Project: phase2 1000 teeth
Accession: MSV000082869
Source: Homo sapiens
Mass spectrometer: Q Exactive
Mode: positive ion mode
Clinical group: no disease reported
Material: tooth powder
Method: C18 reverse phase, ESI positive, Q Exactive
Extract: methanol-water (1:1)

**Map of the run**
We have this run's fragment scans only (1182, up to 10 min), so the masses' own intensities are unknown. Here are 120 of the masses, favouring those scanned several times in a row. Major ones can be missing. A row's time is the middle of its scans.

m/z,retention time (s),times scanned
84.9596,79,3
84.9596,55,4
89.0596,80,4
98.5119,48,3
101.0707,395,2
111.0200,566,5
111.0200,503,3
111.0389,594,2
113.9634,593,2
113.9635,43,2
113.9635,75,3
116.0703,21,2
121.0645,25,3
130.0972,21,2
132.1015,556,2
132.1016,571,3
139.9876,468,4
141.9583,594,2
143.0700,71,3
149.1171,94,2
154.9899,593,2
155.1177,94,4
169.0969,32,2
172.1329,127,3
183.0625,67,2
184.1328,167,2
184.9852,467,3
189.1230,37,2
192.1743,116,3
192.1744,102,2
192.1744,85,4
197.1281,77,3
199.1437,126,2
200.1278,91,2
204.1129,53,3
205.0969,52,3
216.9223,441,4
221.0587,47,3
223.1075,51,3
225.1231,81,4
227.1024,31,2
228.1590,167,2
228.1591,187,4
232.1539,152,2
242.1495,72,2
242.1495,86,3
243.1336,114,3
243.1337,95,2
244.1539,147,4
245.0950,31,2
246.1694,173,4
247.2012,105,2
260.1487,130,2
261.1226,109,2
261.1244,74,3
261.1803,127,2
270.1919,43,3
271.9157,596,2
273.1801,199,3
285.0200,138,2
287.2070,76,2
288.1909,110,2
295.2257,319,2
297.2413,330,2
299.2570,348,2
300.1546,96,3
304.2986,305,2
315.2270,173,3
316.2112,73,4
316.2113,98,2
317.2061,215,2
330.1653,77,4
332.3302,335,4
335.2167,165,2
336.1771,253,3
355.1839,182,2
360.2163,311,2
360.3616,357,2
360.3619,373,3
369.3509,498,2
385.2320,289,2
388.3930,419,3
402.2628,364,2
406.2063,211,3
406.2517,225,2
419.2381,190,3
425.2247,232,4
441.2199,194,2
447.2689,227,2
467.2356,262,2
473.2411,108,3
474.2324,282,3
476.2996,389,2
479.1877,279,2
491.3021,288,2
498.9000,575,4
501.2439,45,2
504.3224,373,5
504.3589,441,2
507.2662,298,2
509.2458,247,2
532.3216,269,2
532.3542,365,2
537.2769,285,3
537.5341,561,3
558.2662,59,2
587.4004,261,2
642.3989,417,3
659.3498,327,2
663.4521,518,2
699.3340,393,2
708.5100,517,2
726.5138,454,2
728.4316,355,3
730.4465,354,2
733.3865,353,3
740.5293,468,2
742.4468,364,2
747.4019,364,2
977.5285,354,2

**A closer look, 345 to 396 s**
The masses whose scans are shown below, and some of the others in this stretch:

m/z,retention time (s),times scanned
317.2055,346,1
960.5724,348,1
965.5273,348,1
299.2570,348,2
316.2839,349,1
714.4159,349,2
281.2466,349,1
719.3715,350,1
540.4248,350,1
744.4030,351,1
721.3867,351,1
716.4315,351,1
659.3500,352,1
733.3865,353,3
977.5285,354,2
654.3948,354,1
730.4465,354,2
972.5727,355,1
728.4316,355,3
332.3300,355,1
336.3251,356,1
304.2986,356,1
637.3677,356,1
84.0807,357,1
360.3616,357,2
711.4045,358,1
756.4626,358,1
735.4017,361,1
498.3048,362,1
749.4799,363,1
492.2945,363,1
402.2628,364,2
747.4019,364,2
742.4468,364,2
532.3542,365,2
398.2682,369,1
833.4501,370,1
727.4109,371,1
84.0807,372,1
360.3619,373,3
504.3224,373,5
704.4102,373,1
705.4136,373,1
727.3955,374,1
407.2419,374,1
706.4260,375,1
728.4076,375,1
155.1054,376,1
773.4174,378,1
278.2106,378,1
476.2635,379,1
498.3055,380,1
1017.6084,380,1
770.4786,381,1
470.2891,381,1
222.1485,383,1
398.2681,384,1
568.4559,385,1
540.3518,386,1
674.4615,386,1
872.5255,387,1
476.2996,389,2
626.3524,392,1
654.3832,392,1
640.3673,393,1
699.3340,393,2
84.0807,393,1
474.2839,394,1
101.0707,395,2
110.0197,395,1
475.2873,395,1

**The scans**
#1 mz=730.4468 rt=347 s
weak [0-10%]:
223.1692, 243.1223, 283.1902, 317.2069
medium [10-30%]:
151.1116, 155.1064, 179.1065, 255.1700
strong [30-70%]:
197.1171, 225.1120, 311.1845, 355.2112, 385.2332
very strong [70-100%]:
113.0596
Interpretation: Small ions: 155.1064 C9H15O2+, 151.1116 C10H15O+, 113.0596 C6H9O2+. Formula candidates: C36H64N3O12+ 0.10.

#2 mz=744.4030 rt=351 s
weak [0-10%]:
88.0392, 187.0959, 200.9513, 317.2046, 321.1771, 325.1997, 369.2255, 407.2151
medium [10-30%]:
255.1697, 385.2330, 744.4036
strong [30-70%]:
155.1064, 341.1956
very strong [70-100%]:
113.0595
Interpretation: Small ions: 155.1064 C9H15O2+, 113.0595 C6H9O2+.

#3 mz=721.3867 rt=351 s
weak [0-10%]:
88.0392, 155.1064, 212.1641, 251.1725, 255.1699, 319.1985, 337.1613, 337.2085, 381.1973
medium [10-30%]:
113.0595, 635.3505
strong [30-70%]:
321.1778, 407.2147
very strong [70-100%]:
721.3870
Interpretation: Small ions: 155.1064 C9H15O2+, 113.0595 C6H9O2+, 88.0392 C3H6NO2+.

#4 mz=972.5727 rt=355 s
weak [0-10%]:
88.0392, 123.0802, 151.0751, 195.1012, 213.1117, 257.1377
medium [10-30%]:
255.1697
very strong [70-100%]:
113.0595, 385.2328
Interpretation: Small ions: 113.0595 C6H9O2+, 88.0392 C3H6NO2+.

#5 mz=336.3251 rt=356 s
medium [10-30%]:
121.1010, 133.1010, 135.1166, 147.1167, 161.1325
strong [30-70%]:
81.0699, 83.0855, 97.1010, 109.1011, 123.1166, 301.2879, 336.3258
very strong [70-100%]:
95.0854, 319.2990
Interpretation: Likely formula C22H41NO ([M+H]+, ion C22H42NO+). Confidence 0.95.
Peaks:
336.3258: precursor
319.2990: C22H39O+ (loss of NH3)
301.2879: C22H37+ (loss of H2O + NH3)
161.1325: C12H17+
147.1167: C11H15+
135.1166: C10H15+
133.1010: C10H13+
123.1166: C9H15+
121.1010: C9H13+
109.1011: C8H13+
97.1010: C7H13+
95.0854: C7H11+
83.0855: C6H11+
81.0699: C6H9+

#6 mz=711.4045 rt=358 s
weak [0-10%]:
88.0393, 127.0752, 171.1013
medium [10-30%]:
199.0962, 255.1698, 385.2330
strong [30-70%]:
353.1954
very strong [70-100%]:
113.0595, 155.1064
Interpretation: Small ions: 155.1064 C9H15O2+, 113.0595 C6H9O2+, 88.0393 C3H6NO2+. Formula candidates: C36H59N2O12+ 0.31.

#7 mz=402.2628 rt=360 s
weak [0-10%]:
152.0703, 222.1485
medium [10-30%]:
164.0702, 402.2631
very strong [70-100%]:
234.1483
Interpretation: Likely formula C24H35NO4 ([M+H]+, ion C24H36NO4+). Confidence 0.87.
Peaks:
402.2631: precursor
234.1483: C14H20NO2+
164.0702: C9H10NO2+
152.0703: C8H10NO2+

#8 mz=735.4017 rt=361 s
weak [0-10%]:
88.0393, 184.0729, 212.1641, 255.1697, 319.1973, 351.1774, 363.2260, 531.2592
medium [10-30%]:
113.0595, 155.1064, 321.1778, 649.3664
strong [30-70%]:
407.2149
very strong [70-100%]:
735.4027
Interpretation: Small ions: 155.1064 C9H15O2+, 113.0595 C6H9O2+, 88.0393 C3H6NO2+.

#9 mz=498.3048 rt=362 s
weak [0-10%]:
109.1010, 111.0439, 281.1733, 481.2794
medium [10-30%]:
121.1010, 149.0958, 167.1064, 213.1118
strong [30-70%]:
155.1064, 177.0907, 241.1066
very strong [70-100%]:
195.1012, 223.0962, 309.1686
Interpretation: Best ion formula, uncertain: C26H44NO8+. Confidence 0.81.
Peaks:
309.1686: C17H25O5+
281.1733: C16H25O4+
241.1066: C12H17O5+
223.0962: C12H15O4+
213.1118: C11H17O4+
195.1012: C11H15O3+
177.0907: C11H13O2+
167.1064: C10H15O2+
155.1064: C9H15O2+
149.0958: C10H13O+
121.1010: C9H13+
111.0439: C6H7O2+

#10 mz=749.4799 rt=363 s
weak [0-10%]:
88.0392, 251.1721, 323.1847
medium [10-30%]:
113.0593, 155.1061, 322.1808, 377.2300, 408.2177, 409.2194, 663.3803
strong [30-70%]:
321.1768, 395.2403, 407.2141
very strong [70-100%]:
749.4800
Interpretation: Likely formula C40H70O11 ([M+Na]+, ion C40H70NaO11+). This ion alone may not settle the call. Confidence 0.90.
Peaks:
749.4800: precursor
409.2194: C20H34NaO7+
395.2403: C20H36NaO6+
377.2300: C20H34NaO5+
323.1847: C18H27O5+
155.1061: C9H15O2+
113.0593: C6H9O2+

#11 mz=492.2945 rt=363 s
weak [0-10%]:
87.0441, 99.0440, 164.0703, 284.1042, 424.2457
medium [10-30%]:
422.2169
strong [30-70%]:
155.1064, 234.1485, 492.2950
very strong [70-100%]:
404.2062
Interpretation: Best ion formula, uncertain: C27H42NO7+. Confidence 0.79.
Peaks:
492.2950: precursor
422.2169: C22H32NO7+ (loss of C5H10)
404.2062: C22H30NO6+ (loss of C5H12O)
234.1485: C14H20NO2+
164.0703: C9H10NO2+
155.1064: C9H15O2+

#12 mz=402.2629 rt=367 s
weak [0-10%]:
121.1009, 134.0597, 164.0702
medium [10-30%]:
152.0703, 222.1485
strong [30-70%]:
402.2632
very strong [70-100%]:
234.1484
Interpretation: Composition C24H36NO4+; not identified further. Confidence 0.98.
Peaks:
402.2632: precursor
234.1484: C14H20NO2+
222.1485: C13H20NO2+
164.0702: C9H10NO2+
152.0703: C8H10NO2+
121.1009: C9H13+

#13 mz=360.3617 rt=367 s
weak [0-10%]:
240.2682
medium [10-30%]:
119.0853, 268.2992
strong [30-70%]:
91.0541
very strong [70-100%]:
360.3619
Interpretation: Cetalkonium, CCCCCCCCCCCCCCCC[N+](C)(C)Cc1ccccc1 or a close isomer (C25H46N, [M]+). Confidence 0.97. Class: Benzene and substituted derivatives.
Peaks:
360.3619: precursor
268.2992: C18H38N+ (loss of C7H8)
240.2682: C16H34N+
119.0853: C9H11+
91.0541: C7H7+

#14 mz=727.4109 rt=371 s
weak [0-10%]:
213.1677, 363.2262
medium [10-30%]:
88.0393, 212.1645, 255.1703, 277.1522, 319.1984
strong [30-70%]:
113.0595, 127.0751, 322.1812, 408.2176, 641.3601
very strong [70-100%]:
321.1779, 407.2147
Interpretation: Small ions: 127.0751 C7H11O2+, 113.0595 C6H9O2+, 88.0393 C3H6NO2+.

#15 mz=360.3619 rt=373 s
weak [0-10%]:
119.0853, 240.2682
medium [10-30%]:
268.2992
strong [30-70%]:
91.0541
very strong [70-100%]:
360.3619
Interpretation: Composition C25H46N+; not identified further. Confidence 1.00. Class: Benzene and substituted derivatives.
Peaks:
360.3619: precursor
268.2992: C18H38N+ (loss of C7H8)
119.0853: C9H11+
91.0541: C7H7+

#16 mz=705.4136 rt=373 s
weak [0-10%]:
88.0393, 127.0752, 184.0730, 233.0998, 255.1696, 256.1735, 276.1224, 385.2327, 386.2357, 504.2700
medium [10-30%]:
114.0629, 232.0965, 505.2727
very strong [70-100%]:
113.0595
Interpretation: Small ions: 113.0595 C6H9O2+, 88.0393 C3H6NO2+.

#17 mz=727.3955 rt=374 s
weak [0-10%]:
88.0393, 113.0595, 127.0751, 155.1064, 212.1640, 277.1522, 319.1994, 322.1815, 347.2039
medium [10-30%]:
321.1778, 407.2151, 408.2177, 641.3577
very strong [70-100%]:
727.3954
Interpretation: Small ions: 155.1064 C9H15O2+, 127.0751 C7H11O2+, 113.0595 C6H9O2+, 88.0393 C3H6NO2+.

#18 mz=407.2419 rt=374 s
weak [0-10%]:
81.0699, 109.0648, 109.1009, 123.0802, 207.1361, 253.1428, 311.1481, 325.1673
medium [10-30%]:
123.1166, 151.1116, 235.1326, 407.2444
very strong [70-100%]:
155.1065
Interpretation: Composition C23H35O6+; not identified further. Confidence 0.97.
Peaks:
407.2444: precursor
235.1326: C14H19O3+
155.1065: C9H15O2+
151.1116: C10H15O+
123.1166: C9H15+
109.1009: C8H13+
81.0699: C6H9+

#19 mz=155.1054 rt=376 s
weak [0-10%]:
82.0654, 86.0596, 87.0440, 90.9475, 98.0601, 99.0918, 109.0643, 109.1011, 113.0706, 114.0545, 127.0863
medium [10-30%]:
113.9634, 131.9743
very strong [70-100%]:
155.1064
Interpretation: Best ion formula, uncertain: C9H15O2+.

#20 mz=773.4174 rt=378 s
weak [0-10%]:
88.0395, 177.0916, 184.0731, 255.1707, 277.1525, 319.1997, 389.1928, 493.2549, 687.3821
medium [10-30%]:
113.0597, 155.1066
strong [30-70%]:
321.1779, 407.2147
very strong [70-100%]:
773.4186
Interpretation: Small ions: 155.1066 C9H15O2+, 113.0597 C6H9O2+, 88.0395 C3H6NO2+.

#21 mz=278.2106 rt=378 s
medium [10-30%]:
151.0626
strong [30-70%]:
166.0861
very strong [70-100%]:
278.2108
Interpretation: [M+H]+ of C17H27NO2: 2-Ethylhexyl 4-(dimethylamino)benzoate, CCCCC(CC)COC(=O)c1ccc(N(C)C)cc1. Confidence 0.93. Class: Benzene and substituted derivatives.
Peaks:
278.2108: precursor
166.0861: C9H12NO2+
151.0626: C8H9NO2+•
Structure candidates for C17H27NO2 [M+H]+, most likely first:
2-Ethylhexyl 4-(dimethylamino)benzoate, CCCCC(CC)COC(=O)c1ccc(N(C)C)cc1, p=0.93
other, p=0.07

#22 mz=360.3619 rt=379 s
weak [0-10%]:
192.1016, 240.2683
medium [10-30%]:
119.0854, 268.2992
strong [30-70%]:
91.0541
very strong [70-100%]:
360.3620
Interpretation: Composition C25H46N+; not identified further. Confidence 1.00. Class: Benzene and substituted derivatives.
Peaks:
360.3620: precursor
268.2992: C18H38N+ (loss of C7H8)
240.2683: C16H34N+
119.0854: C9H11+
91.0541: C7H7+

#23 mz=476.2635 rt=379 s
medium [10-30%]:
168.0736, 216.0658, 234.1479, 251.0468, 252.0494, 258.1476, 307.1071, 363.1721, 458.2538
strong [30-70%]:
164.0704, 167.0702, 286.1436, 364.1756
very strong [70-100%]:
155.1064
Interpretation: Best ion formula, uncertain: C26H38NO7+. Confidence 0.64.
Peaks:
458.2538: C26H36NO6+ (loss of H2O)
364.1756: C19H26NO6+
286.1436: C17H20NO3+
258.1476: C16H20NO2+
252.0494: C11H10NO6+
234.1479: C14H20NO2+
216.0658: C12H10NO3+
167.0702: C9H11O3+
164.0704: C9H10NO2+
155.1064: C9H15O2+

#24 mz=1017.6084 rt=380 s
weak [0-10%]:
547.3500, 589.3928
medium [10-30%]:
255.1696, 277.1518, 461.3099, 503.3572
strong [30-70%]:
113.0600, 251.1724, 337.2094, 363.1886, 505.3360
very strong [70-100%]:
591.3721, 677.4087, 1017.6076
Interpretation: Small ions: 113.0600 C6H9O2+.

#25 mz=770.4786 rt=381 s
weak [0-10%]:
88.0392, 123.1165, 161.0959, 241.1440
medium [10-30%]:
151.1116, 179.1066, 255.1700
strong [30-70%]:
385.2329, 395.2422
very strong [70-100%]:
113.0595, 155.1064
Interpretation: Small ions: 155.1064 C9H15O2+, 151.1116 C10H15O+, 113.0595 C6H9O2+, 88.0392 C3H6NO2+.

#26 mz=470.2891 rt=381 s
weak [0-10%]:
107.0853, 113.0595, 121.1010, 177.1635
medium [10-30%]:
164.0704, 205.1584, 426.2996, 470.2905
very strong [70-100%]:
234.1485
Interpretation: Best ion formula, uncertain: C28H40NO5+. Confidence 0.83.
Peaks:
470.2905: precursor
426.2996: C27H40NO3+ (loss of CO2)
234.1485: C14H20NO2+
205.1584: C14H21O+
177.1635: C13H21+
164.0704: C9H10NO2+
121.1010: C9H13+
113.0595: C6H9O2+

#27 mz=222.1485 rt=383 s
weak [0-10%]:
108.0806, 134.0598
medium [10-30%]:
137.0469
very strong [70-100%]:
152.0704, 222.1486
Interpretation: Composition C13H20NO2+; not identified further. Confidence 1.00. Class: Benzene and substituted derivatives.
Peaks:
222.1486: precursor
152.0704: C8H10NO2+ (loss of C5H10)
137.0469: C7H7NO2+•
134.0598: C8H8NO+ (loss of C5H12O)
108.0806: C7H10N+

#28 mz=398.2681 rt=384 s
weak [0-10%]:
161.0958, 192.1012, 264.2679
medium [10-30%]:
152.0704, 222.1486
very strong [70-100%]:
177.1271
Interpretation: Likely formula C25H35NO3 ([M+H]+, ion C25H36NO3+). Confidence 0.97. Class: Benzene and substituted derivatives.
Peaks:
222.1486: C13H20NO2+
177.1271: C12H17O+
161.0958: C11H13O+
152.0704: C8H10NO2+

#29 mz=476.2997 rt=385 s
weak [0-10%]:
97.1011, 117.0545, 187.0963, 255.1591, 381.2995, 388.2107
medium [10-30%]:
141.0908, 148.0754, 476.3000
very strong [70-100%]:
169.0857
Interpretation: Best ion formula, uncertain: C27H42NO6+. Confidence 0.89.
Peaks:
476.3000: precursor
388.2107: C22H30NO5+ (loss of C5H12O)
255.1591: C14H23O4+
187.0963: C9H15O4+
169.0857: C9H13O3+
148.0754: C9H10NO+
141.0908: C8H13O2+
97.1011: C7H13+

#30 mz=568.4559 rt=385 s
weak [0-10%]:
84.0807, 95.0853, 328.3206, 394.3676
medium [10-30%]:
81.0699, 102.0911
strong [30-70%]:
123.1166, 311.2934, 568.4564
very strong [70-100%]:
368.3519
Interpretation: Composition C33H62NO6+; not identified further. Confidence 0.99. Class: Fatty Acyls.
Peaks:
568.4564: precursor
394.3676: C25H48NO2+
368.3519: C23H46NO2+
311.2934: C20H39O2+
123.1166: C9H15+
102.0911: C5H12NO+
84.0807: C5H10N+
81.0699: C6H9+

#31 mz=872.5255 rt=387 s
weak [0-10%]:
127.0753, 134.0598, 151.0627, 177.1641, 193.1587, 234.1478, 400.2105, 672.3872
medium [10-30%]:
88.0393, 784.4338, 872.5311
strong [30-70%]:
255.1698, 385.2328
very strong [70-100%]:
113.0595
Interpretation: Small ions: 127.0753 C7H11O2+, 113.0595 C6H9O2+, 88.0393 C3H6NO2+.

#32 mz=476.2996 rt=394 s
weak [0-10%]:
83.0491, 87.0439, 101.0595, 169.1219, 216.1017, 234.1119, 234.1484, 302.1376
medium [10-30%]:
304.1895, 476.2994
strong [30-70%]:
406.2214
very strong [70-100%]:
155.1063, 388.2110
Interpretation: Composition C27H42NO6+; not identified further. Confidence 0.96. Class: Benzene and substituted derivatives.
Peaks:
476.2994: precursor
406.2214: C22H32NO6+ (loss of C5H10)
388.2110: C22H30NO5+ (loss of C5H12O)
304.1895: C18H26NO3+
234.1119: C13H16NO3+
155.1063: C9H15O2+
101.0595: C5H9O2+
87.0439: C4H7O2+

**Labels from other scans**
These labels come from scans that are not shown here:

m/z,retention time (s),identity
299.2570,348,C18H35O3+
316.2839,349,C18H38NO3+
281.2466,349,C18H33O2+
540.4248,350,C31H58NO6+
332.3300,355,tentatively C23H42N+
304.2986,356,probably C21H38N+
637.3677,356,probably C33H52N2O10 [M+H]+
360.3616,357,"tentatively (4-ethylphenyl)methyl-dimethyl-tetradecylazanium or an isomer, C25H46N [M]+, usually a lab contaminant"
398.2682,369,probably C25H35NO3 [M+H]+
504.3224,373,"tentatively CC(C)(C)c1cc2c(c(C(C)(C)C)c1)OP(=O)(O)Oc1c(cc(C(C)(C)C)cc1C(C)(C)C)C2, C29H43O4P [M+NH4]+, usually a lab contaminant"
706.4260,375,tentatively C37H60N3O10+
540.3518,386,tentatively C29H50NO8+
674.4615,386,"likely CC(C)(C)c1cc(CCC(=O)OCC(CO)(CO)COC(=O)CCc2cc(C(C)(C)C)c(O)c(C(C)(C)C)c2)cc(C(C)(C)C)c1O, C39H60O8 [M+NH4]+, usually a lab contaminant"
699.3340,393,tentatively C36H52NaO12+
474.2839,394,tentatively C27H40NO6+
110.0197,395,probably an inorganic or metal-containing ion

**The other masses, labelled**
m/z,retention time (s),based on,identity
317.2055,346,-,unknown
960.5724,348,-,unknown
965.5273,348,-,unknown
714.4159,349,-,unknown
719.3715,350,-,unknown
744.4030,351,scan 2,unknown
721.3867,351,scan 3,unknown
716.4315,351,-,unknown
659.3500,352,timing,probably [M+Na]+ of the molecule that gives 637.3677 (C33H52N2O10)
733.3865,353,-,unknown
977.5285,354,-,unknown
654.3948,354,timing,probably [M+NH4]+ of the molecule that gives 637.3677 (C33H52N2O10)
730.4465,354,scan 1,unknown
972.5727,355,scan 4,unknown
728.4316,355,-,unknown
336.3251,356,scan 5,probably C22H41NO [M+H]+
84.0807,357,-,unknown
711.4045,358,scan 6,unknown
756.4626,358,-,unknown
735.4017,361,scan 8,unknown
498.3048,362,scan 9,tentatively C26H44NO8+
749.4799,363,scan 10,probably C40H70O11 [M+Na]+
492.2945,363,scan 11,tentatively C27H42NO7+
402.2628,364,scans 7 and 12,probably C24H35NO4 [M+H]+
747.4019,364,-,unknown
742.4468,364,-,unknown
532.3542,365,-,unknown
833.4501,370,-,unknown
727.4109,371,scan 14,unknown
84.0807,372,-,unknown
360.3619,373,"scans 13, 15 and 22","Cetalkonium or an isomer, C25H46N [M]+, usually a lab contaminant"
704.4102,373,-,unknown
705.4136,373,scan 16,unknown
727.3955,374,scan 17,unknown
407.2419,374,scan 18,C23H35O6+
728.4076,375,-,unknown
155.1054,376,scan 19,tentatively C9H15O2+
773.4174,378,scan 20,unknown
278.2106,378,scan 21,"2-Ethylhexyl 4-(dimethylamino)benzoate, C17H27NO2 [M+H]+"
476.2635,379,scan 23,tentatively C26H38NO7+
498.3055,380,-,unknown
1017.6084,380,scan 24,unknown
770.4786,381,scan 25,unknown
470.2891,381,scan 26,tentatively C28H40NO5+
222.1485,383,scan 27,C13H20NO2+
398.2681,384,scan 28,probably C25H35NO3 [M+H]+
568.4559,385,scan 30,C33H62NO6+
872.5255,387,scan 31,unknown
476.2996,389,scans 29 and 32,tentatively C27H42NO6+
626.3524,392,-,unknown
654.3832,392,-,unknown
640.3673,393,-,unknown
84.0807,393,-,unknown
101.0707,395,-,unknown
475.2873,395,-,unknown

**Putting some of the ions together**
- At 356 s, 3 masses probably come from one molecule, C33H52N2O10: 637.3677 [M+H]+, 659.3500 [M+Na]+ and 654.3948 [M+NH4]+.